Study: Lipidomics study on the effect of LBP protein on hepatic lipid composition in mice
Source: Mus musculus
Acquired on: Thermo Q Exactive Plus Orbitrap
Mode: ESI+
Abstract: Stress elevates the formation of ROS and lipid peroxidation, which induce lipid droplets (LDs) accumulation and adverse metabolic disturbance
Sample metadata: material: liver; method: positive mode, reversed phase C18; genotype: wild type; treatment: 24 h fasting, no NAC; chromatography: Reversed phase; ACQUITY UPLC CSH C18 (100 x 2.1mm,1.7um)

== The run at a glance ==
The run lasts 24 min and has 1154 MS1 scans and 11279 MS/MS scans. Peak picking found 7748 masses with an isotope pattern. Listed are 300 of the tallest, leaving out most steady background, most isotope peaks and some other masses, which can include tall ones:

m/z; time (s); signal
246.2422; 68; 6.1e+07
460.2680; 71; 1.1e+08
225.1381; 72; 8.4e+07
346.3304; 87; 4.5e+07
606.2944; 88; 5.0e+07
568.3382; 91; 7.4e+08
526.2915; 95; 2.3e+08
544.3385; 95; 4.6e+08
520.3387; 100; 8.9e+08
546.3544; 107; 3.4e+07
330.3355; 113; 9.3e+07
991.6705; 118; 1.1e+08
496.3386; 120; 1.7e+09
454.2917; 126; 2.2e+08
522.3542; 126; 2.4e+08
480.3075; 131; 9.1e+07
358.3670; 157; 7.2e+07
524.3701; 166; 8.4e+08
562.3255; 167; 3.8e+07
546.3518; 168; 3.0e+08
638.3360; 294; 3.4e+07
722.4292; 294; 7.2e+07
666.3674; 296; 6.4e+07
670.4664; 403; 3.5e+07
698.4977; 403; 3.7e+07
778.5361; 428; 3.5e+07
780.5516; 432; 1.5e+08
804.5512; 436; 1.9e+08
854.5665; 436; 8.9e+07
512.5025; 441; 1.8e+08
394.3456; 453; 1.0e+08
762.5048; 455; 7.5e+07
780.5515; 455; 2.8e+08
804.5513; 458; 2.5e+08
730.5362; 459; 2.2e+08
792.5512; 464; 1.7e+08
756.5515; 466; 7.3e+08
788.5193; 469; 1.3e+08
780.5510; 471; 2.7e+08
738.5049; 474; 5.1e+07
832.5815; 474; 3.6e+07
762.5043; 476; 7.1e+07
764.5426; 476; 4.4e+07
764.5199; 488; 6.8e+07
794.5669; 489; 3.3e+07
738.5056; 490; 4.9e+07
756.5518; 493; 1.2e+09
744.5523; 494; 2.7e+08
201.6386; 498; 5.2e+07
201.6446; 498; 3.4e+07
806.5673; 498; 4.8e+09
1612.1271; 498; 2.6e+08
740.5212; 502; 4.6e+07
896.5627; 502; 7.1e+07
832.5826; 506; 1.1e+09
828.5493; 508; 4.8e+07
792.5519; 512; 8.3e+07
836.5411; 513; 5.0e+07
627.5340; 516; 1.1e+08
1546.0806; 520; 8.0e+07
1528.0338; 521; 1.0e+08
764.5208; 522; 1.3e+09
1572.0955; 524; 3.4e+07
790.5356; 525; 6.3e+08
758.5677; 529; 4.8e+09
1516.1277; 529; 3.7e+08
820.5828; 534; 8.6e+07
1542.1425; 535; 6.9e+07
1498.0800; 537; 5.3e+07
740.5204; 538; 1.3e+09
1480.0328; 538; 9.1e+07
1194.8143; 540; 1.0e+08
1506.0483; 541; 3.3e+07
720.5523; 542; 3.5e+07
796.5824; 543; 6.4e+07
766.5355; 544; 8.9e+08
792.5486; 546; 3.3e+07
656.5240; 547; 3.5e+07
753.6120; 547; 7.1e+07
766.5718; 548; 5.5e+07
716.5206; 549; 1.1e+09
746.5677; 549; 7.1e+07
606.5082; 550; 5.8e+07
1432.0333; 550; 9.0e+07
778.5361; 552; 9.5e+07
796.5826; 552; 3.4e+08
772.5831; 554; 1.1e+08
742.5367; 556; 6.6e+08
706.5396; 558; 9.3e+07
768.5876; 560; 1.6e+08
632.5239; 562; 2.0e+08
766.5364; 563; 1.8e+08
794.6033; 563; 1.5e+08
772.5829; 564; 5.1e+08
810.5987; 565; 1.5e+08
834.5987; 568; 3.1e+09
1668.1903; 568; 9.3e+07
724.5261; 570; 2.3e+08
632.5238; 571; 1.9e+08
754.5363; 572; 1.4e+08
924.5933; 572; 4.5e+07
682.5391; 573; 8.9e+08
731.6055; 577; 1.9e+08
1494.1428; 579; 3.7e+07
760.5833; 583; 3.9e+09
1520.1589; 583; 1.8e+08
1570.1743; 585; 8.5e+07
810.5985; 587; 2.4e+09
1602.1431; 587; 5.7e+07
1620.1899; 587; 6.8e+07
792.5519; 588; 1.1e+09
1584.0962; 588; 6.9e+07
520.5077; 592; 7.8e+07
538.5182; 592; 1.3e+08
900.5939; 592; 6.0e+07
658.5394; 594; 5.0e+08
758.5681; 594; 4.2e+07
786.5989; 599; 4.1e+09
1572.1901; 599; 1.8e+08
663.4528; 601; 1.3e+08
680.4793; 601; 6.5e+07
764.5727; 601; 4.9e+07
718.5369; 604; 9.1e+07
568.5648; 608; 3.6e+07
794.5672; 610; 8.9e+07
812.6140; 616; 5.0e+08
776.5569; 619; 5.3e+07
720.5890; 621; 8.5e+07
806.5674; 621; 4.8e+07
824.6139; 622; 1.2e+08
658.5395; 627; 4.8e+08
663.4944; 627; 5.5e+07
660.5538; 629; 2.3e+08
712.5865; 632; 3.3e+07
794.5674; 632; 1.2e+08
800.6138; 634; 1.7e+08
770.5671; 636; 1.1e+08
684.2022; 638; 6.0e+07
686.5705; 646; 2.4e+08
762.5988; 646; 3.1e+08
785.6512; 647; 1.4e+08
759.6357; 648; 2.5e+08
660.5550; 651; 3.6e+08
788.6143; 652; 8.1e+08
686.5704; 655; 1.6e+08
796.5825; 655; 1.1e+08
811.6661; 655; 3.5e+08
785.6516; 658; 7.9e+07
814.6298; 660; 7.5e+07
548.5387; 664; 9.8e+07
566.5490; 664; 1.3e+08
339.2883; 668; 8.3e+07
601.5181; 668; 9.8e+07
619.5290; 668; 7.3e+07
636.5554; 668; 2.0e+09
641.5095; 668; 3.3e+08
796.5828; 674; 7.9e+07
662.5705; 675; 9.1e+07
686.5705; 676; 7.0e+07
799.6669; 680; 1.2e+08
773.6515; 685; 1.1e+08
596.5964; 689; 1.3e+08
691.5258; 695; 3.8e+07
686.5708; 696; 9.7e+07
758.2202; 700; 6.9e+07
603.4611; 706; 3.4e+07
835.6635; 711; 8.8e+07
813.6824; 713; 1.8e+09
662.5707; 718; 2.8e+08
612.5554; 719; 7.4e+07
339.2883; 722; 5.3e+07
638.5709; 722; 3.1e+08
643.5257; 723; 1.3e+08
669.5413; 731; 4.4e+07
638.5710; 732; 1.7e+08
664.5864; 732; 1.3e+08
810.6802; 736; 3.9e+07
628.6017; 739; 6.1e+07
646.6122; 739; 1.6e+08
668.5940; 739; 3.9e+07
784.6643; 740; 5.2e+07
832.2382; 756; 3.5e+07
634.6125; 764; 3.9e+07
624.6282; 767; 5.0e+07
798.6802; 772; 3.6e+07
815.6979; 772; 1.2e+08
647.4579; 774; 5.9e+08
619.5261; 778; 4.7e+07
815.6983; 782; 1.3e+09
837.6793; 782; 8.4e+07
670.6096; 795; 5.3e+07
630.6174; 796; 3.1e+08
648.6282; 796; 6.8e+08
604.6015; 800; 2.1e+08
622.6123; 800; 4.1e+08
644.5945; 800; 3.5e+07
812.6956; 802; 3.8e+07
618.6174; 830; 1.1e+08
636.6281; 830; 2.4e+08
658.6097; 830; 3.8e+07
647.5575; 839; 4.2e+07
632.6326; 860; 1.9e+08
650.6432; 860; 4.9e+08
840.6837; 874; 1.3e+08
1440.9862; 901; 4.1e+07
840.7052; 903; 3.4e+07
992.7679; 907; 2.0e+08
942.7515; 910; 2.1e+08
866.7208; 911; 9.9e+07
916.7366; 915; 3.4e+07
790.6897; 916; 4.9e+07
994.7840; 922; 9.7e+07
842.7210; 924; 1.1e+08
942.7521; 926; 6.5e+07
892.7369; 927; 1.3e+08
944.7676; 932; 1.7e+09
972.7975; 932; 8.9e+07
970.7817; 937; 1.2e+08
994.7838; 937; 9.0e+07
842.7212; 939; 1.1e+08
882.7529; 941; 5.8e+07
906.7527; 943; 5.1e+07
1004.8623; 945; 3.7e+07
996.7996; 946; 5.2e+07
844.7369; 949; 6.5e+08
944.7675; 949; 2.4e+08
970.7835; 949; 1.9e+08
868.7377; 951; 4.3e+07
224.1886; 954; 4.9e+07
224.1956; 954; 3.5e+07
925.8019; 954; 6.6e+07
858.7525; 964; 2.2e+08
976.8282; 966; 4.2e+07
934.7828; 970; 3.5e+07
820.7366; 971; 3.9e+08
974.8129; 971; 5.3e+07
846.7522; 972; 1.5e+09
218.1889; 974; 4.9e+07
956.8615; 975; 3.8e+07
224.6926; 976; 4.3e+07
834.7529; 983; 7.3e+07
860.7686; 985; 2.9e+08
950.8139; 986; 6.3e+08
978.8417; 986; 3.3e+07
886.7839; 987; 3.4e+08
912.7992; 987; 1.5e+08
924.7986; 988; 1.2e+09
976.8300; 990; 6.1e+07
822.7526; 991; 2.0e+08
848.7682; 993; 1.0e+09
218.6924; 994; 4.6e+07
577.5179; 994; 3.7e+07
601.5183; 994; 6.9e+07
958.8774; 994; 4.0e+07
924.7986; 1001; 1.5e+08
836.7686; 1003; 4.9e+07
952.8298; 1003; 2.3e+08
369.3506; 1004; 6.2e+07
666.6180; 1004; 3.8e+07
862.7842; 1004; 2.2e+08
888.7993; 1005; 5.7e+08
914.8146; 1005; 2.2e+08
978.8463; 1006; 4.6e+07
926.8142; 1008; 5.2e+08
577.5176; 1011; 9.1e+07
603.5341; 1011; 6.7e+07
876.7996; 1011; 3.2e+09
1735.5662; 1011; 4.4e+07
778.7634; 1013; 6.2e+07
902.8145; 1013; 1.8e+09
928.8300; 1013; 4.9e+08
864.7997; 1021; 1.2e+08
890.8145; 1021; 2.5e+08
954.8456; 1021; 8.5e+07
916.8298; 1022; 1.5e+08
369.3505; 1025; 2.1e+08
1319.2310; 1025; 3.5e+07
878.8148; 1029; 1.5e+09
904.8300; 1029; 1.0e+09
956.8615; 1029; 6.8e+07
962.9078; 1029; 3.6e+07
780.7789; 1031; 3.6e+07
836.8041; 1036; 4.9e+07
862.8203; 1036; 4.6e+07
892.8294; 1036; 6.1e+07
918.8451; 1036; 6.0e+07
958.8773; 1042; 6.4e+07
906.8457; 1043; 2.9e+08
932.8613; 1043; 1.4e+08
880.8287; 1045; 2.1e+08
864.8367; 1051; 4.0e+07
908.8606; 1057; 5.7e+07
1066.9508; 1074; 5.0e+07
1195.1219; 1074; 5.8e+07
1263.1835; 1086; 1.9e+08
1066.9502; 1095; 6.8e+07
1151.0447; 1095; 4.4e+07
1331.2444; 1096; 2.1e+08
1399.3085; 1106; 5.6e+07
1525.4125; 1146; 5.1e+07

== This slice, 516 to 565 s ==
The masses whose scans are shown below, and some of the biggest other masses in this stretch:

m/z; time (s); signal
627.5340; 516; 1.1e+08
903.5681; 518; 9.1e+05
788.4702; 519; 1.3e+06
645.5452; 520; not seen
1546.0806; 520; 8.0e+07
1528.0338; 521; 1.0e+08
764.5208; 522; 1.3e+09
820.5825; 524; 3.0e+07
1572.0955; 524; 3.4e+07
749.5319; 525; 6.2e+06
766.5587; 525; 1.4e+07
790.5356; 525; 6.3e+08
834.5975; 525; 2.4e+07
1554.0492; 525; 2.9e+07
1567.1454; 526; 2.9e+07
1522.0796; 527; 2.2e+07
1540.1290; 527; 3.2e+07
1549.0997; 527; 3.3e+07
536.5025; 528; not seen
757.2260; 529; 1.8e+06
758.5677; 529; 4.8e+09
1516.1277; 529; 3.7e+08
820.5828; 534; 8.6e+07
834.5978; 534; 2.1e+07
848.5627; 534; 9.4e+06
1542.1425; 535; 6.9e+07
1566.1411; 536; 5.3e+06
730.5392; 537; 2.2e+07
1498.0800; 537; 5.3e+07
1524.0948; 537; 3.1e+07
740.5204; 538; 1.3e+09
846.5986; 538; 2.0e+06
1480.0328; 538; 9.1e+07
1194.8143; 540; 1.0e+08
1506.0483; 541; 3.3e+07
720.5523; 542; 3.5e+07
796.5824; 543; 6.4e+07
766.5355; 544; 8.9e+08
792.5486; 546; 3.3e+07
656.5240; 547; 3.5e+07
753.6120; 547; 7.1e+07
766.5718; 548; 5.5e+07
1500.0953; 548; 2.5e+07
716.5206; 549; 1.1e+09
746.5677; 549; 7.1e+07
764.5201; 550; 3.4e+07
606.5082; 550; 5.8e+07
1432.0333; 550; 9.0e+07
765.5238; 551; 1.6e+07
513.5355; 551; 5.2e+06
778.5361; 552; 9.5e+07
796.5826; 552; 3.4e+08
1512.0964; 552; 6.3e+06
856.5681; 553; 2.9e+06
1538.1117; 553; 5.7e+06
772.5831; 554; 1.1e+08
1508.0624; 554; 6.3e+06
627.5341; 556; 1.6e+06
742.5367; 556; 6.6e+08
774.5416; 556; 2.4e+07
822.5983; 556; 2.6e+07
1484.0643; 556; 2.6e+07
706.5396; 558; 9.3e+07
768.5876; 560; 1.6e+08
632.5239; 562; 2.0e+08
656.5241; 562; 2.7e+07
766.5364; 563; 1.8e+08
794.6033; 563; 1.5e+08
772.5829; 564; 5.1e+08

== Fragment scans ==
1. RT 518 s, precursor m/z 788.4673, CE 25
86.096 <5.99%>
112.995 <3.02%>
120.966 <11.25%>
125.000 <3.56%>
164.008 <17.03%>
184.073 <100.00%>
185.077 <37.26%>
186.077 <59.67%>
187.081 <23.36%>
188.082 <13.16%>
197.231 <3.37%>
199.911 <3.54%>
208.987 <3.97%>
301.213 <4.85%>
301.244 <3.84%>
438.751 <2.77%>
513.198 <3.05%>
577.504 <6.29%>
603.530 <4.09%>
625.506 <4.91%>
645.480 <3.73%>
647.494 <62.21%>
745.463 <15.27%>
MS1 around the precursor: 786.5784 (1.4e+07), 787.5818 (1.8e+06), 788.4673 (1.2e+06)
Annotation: Losses from the precursor: HNCO to 745.463. Small ions: 86.096 C5H12N+. Formula: undetermined. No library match.

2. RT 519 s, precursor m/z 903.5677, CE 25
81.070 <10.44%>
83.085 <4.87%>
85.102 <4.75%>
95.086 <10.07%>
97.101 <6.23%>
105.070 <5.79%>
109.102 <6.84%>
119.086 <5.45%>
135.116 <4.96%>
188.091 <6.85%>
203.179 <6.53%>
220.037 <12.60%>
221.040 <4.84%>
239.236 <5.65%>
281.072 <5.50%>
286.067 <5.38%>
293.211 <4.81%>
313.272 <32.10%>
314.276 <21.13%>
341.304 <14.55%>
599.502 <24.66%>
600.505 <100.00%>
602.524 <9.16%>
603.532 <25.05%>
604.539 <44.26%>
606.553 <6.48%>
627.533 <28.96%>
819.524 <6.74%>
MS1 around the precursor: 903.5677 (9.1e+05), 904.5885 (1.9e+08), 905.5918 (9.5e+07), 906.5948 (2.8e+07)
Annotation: Small ions: 109.102 C8H13+, 105.070 C8H9+, 97.101 C7H13+, 95.086 C7H11+, 81.070 C6H9+. Formula: undetermined. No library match.

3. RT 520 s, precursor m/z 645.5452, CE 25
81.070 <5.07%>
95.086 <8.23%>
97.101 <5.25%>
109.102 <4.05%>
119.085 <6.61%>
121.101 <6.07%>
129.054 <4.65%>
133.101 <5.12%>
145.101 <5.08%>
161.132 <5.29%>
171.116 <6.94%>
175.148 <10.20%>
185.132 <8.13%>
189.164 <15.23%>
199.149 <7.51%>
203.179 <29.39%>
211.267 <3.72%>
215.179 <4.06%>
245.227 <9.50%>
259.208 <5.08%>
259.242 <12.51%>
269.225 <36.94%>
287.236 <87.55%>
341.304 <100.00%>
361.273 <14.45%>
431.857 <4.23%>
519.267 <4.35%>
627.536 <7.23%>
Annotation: Ion formula C41H73O5+; adduct and structure open. Class: Glycerolipids.

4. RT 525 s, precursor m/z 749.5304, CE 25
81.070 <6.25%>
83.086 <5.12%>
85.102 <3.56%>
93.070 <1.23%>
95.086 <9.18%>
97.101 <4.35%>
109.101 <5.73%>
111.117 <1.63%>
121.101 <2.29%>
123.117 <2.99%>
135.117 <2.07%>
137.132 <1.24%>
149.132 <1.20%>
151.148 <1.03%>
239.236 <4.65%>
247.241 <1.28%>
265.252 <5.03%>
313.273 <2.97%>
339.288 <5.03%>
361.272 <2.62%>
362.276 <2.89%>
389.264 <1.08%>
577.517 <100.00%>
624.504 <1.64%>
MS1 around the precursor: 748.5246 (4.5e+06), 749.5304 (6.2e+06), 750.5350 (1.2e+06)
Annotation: Ion formula C40H78O10P+; adduct and structure open.

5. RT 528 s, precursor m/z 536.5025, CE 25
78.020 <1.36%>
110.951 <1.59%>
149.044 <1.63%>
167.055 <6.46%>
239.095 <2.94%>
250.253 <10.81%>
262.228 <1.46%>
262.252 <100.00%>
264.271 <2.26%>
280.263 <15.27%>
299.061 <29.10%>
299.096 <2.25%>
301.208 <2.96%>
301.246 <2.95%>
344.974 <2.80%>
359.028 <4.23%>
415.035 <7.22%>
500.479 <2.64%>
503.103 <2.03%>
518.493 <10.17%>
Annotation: Losses from the precursor: H2O to 518.493. A weak lead: Cer 34:2;O2, C34H65NO3, [M+H]+. This ion alone may not settle the call.

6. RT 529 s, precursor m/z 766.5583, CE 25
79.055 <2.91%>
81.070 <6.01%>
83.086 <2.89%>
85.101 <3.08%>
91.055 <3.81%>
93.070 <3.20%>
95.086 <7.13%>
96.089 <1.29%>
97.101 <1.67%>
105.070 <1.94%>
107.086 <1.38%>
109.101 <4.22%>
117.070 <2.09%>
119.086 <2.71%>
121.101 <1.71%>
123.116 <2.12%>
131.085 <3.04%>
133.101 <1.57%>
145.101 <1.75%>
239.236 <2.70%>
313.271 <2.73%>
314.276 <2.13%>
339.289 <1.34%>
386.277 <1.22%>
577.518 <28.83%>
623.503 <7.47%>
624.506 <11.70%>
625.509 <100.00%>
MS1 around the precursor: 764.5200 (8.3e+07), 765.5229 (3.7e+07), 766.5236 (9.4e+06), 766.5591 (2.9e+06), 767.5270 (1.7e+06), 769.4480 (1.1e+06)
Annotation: Peaks explained: 623.503 C34H72O7P+, 577.518 C37H69O4+. Best ion formula, uncertain: C40H81NO10P+. The spectrum may be mixed.

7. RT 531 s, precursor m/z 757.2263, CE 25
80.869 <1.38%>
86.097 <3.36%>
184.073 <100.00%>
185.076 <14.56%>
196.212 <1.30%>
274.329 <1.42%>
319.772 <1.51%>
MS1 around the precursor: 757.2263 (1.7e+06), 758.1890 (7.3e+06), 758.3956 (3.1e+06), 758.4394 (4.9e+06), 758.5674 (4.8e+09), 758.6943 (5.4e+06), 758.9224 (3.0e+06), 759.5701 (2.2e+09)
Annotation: Ranked ion formulas (unconfirmed): C36H41N2O14S+, score 0.16. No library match.

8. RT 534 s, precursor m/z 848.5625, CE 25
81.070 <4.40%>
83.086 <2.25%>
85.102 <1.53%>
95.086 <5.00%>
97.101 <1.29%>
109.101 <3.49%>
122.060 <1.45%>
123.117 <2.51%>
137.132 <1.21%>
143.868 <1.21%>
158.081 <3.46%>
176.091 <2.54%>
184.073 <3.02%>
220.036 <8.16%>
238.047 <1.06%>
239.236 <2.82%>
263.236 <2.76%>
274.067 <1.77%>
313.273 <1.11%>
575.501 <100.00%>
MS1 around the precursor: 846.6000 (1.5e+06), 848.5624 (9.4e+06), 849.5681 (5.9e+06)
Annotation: Ion formula C44H83NO12P+; adduct and structure open.

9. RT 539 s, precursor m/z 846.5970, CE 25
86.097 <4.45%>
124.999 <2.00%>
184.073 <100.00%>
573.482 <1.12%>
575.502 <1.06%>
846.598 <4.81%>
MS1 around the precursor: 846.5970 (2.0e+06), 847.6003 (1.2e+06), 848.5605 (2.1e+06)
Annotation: Best ion formula, uncertain: C49H85NO8P+. Class: Glycerophospholipids.

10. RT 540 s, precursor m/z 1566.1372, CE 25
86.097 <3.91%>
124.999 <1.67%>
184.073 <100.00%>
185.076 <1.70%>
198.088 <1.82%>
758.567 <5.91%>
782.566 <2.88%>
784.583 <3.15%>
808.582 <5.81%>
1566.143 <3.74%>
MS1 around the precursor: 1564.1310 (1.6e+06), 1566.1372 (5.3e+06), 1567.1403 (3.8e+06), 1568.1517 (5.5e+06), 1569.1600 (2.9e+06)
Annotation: Best ion formula, uncertain: C86H164N2NaO16P2+. This ion alone may not settle the call.

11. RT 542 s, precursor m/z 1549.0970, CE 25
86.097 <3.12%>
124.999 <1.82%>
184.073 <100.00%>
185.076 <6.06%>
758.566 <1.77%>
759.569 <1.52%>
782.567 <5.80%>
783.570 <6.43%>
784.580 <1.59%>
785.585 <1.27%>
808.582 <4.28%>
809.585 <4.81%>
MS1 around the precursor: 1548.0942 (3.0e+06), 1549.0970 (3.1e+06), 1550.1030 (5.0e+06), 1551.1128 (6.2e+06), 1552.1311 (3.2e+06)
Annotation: Lipid PE 38:5 (C43H76NO8P, [2M+NH4]+); chains and positions are not fixed. This ion alone may not settle the call.

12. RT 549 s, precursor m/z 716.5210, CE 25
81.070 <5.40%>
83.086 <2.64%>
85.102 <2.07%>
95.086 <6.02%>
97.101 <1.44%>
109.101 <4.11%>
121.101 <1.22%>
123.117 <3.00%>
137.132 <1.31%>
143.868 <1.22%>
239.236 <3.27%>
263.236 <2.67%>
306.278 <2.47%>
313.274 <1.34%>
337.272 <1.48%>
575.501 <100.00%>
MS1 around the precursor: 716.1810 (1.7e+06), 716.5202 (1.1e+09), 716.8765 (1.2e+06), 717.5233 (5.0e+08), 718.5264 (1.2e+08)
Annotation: [M+H]+ of PE 34:2, C39H74NO8P (rule-based lipid annotation).

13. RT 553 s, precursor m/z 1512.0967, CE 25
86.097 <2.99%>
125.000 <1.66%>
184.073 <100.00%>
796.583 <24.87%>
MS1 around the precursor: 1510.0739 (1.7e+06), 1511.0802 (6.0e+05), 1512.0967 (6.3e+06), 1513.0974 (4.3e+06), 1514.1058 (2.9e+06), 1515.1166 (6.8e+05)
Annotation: [2M+H]+ of C42H78NO8P; a weak lead is PE-NMe(16:0/20:3(8Z,11Z,14Z)), CCCCCC=CCC=CCC=CCCCCCCC(=O)OC(COC(=O)CCCCCCCCCCCCCCC)COP(=O)(O)OCCNC or something close to it. Class: Glycerophospholipids. This ion alone may not settle the call.

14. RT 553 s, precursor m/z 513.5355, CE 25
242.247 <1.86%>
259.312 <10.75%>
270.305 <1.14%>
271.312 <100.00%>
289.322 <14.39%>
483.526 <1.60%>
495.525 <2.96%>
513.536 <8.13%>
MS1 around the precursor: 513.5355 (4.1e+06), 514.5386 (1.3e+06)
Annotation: Ranked ion formulas (unconfirmed): C32H69N2O2+, score 0.40. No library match.

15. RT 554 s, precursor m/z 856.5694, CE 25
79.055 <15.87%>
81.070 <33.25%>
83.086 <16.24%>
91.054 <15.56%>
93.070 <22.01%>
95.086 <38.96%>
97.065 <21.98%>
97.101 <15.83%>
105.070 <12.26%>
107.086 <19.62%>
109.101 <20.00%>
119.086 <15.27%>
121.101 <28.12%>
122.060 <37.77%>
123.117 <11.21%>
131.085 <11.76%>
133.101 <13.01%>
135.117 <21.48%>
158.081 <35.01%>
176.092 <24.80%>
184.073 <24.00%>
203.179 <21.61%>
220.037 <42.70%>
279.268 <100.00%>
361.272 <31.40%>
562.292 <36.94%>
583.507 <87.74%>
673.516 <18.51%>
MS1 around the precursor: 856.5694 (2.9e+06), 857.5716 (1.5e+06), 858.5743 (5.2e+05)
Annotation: Small ions: 121.101 C9H13+, 97.065 C6H9O+, 95.086 C7H11+, 93.070 C7H9+, 81.070 C6H9+. Formula: undetermined. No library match.

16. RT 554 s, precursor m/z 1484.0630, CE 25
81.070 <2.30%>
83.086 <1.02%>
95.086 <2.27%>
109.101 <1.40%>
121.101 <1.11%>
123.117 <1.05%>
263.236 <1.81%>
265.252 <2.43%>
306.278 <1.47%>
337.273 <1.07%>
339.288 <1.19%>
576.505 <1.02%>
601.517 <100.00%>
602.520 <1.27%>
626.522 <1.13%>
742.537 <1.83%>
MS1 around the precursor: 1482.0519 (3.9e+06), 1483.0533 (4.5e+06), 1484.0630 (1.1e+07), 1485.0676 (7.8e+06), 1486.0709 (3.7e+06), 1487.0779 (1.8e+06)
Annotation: Ion formula C82H153N2O16P2+; adduct and structure open. This ion alone may not settle the call. Some main peaks are unassigned, so the spectrum may be mixed.

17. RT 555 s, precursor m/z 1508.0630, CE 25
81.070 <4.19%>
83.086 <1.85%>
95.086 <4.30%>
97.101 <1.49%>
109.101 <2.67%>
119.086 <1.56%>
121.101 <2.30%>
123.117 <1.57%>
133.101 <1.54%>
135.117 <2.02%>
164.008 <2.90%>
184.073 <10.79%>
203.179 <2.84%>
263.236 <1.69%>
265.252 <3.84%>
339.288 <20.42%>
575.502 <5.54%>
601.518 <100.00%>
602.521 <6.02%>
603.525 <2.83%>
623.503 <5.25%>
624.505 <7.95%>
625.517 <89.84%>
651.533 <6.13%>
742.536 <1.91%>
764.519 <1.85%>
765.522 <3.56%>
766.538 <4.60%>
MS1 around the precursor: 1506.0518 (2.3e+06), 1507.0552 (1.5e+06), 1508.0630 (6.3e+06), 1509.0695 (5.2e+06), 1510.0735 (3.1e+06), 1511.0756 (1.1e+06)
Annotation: Best ion formula, uncertain: C84H153N2O16P2+. This ion alone may not settle the call. Some main peaks are unassigned, so the spectrum may be mixed.

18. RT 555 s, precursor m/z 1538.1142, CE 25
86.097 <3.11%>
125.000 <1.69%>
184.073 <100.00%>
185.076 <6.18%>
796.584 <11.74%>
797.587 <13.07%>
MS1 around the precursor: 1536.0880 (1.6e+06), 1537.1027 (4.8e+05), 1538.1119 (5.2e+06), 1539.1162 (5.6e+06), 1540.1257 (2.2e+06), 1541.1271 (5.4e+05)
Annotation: Probably PC 34:2, C42H80NO8P, as [2M+Na]+. This ion alone may not settle the call.

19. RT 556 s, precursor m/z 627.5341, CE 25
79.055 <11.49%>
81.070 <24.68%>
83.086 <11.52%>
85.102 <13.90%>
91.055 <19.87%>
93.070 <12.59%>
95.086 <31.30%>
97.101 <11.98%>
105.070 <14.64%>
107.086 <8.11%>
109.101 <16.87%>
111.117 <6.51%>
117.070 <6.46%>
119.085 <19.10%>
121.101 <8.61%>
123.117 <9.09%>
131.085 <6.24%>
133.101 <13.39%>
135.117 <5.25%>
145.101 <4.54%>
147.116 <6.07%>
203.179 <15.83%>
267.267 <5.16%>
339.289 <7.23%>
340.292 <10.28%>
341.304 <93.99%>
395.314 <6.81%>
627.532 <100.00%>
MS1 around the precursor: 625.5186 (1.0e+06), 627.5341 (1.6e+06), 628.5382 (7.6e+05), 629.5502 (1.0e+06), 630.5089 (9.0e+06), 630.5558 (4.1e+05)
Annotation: Small ions: 119.085 C9H11+, 109.101 C8H13+, 95.086 C7H11+, 91.055 C7H7+, 81.070 C6H9+. Commonly read as 91.055 (benzyl or tropylium), though other structures fit. Formula: undetermined. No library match.

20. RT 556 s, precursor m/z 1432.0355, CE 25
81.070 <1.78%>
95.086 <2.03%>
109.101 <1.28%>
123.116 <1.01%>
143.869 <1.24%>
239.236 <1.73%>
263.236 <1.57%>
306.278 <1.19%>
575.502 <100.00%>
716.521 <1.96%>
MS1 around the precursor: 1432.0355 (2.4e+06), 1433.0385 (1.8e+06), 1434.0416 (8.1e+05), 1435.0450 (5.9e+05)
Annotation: Elutes with scan 12, and together they fit one molecule, C39H74NO8P, as [M+H]+ there and [2M+H]+ here. The ion is then C78H149N2O16P2+.

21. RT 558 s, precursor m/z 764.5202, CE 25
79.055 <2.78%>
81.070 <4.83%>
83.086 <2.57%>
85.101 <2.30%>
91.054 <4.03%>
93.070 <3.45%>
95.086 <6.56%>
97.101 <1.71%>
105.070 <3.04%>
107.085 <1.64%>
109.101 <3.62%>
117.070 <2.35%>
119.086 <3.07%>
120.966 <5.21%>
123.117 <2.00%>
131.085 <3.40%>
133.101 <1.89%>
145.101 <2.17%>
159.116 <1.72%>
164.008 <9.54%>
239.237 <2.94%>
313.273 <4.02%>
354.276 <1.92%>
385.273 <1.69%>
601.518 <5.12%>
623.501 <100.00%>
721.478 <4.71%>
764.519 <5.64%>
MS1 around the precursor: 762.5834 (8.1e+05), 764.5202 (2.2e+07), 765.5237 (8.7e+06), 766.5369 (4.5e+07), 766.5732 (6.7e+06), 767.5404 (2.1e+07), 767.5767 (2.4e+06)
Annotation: Losses from the precursor: C2H8NO4P to 623.501. Fragments: 601.518 C39H69O4+, 95.086 C7H11+, 91.054 C7H7+, 81.070 C6H9+. Ion formula C43H75NO8P+; adduct and structure open.

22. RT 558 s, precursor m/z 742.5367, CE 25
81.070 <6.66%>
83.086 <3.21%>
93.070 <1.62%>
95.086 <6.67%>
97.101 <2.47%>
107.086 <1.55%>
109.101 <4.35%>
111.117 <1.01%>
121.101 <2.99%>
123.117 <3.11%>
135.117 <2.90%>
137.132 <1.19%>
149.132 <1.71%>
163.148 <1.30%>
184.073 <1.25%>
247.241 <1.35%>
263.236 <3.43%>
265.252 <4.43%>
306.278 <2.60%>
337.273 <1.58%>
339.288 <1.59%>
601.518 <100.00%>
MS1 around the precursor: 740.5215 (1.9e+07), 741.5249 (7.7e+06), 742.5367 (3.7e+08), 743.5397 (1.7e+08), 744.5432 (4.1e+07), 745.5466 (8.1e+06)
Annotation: PE 36:3, C41H76NO8P, [M+H]+; phosphatidylethanolamine by its class-specific fragments.

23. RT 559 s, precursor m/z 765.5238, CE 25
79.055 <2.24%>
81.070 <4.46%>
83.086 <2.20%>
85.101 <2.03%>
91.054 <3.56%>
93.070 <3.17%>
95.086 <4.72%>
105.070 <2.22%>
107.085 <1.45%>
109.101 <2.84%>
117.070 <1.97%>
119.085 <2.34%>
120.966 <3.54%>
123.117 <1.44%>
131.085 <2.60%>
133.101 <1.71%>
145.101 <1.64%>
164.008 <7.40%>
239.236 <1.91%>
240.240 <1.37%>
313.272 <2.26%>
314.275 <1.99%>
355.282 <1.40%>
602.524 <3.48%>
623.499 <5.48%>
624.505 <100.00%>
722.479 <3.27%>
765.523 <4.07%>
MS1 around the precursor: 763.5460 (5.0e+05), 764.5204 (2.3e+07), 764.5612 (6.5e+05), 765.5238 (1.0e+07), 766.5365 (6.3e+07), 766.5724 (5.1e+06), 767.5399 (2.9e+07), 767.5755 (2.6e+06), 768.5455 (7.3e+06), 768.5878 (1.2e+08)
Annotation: Ion formula C43H75NO8P+; adduct and structure open. Class: Glycerophospholipids. What was isolated is the M+1 isotope of that ion.

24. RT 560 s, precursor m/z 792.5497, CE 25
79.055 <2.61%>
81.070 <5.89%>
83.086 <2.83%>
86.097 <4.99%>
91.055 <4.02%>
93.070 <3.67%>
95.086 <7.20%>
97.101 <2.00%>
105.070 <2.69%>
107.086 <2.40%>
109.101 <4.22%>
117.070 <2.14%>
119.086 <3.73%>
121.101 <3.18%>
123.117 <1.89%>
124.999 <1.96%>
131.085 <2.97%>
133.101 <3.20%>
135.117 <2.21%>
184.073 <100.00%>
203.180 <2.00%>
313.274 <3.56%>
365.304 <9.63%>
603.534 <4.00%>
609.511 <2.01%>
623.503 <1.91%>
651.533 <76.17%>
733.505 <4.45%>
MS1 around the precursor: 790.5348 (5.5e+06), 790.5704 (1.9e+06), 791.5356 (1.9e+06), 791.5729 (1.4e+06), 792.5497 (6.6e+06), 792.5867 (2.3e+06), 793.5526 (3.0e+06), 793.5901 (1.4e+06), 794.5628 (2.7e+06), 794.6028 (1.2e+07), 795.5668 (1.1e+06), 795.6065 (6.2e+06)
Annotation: Losses from the precursor: C2H8NO4P to 651.533. Fragments: 365.304 C23H41O3+, 184.073 C5H15NO4P+. Best ion formula, uncertain: C45H79NO8P+. Class: Glycerophospholipids.

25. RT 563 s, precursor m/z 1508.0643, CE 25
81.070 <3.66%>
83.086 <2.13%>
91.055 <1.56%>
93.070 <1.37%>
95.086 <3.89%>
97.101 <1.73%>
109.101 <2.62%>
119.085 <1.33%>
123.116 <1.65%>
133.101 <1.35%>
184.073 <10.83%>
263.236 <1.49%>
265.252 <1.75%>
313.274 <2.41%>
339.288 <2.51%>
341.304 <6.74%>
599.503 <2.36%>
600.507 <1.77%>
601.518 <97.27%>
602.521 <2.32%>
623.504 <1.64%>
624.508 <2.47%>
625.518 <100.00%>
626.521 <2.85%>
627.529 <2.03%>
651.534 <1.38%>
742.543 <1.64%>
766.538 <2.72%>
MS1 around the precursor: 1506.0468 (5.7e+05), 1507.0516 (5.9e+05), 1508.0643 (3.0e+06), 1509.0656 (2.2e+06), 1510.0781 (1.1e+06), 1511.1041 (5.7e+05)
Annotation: Ion formula C84H153N2O16P2+; adduct and structure open. This ion alone may not settle the call. Some main peaks are unassigned, so the spectrum may be mixed.

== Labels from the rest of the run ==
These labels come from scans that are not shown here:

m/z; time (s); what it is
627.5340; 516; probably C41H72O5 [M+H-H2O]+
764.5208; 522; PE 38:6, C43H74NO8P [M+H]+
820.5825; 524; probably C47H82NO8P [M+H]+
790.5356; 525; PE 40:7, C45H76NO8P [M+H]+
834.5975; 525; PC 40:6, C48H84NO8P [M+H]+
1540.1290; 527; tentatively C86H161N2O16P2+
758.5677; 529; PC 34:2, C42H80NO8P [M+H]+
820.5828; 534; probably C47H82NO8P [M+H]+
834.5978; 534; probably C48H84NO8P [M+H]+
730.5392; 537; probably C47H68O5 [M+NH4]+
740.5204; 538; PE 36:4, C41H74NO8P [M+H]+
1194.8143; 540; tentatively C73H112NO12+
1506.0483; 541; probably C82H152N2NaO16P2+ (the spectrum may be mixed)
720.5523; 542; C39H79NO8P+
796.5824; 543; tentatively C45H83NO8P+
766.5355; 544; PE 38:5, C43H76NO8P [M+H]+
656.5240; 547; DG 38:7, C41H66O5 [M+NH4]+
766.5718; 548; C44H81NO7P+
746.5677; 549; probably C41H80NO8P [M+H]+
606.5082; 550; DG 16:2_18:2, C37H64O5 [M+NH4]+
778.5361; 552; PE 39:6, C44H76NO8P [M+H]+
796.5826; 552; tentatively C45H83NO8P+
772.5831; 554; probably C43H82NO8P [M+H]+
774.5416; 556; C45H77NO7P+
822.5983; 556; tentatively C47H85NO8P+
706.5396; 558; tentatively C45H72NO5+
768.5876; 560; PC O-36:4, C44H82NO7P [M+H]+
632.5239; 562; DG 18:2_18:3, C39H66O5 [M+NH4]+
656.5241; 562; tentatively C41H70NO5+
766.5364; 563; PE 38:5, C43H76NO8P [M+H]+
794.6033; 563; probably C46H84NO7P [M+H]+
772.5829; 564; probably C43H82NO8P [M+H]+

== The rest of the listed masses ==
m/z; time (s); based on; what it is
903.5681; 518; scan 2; unlabelled
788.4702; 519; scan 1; unlabelled
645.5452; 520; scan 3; C41H73O5+ (not in the survey scan, so doubtful)
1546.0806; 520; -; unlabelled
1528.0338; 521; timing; probably [2M+H]+ of the molecule that gives 764.5208 (PE 38:6)
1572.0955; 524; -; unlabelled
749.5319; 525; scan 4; probably C40H78O10P+
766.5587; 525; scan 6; tentatively C40H81NO10P+ (the spectrum may be mixed)
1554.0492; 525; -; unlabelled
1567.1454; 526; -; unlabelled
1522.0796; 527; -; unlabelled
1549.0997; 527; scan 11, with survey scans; probably an isotope peak of 1548.0962, and not the ion that its scan alone suggests
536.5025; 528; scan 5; tentatively Cer 34:2;O2, C34H65NO3 [M+H]+ (not in the survey scan, so doubtful)
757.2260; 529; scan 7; unlabelled
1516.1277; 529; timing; probably [2M+H]+ of the molecule that gives 758.5677 (PC 34:2)
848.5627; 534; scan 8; probably C44H83NO12P+
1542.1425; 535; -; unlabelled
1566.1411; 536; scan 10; tentatively C86H164N2NaO16P2+
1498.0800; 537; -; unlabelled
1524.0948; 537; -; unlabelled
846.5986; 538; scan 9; tentatively C49H85NO8P+
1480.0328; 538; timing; probably [2M+H]+ of the molecule that gives 740.5204 (PE 36:4)
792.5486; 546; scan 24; tentatively C45H79NO8P+
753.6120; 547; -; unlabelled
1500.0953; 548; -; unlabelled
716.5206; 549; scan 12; PE 34:2, C39H74NO8P [M+H]+
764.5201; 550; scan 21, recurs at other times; probably C43H75NO8P+ (perhaps background, or a peak's tail)
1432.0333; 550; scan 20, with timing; probably [2M+H]+ of the molecule that gives 716.5206 (PE 34:2)
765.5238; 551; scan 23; perhaps an isotope peak of C43H75NO8P+
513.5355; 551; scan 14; unlabelled
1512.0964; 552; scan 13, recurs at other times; tentatively PE-NMe(16:0/20:3(8Z,11Z,14Z)) or an isomer, C42H78NO8P [2M+H]+ (perhaps background, or a peak's tail)
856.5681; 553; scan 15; unlabelled
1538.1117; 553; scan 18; likely PC 34:2, C42H80NO8P [2M+Na]+
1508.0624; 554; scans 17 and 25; tentatively C84H153N2O16P2+ (the spectrum may be mixed)
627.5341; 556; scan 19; unlabelled
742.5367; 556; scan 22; PE 36:3, C41H76NO8P [M+H]+
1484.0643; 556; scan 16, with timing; probably [2M+H]+ of the molecule that gives 742.5367 (PE 36:3)

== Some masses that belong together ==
- At 522 s, 2 masses probably come from one molecule, PE 38:6 (C43H74NO8P): 764.5208 [M+H]+ and 1528.0338 [2M+H]+.
- At 529 s, 2 masses probably come from one molecule, PC 34:2 (C42H80NO8P): 758.5677 [M+H]+ and 1516.1277 [2M+H]+.
- At 538 s, 2 masses probably come from one molecule, PE 36:4 (C41H74NO8P): 740.5204 [M+H]+ and 1480.0328 [2M+H]+.
- At 549 s, 2 masses probably come from one molecule, PE 34:2 (C39H74NO8P): 716.5206 [M+H]+ and 1432.0333 [2M+H]+.
- At 556 s, 2 masses probably come from one molecule, PE 36:3 (C41H76NO8P): 742.5367 [M+H]+ and 1484.0643 [2M+H]+.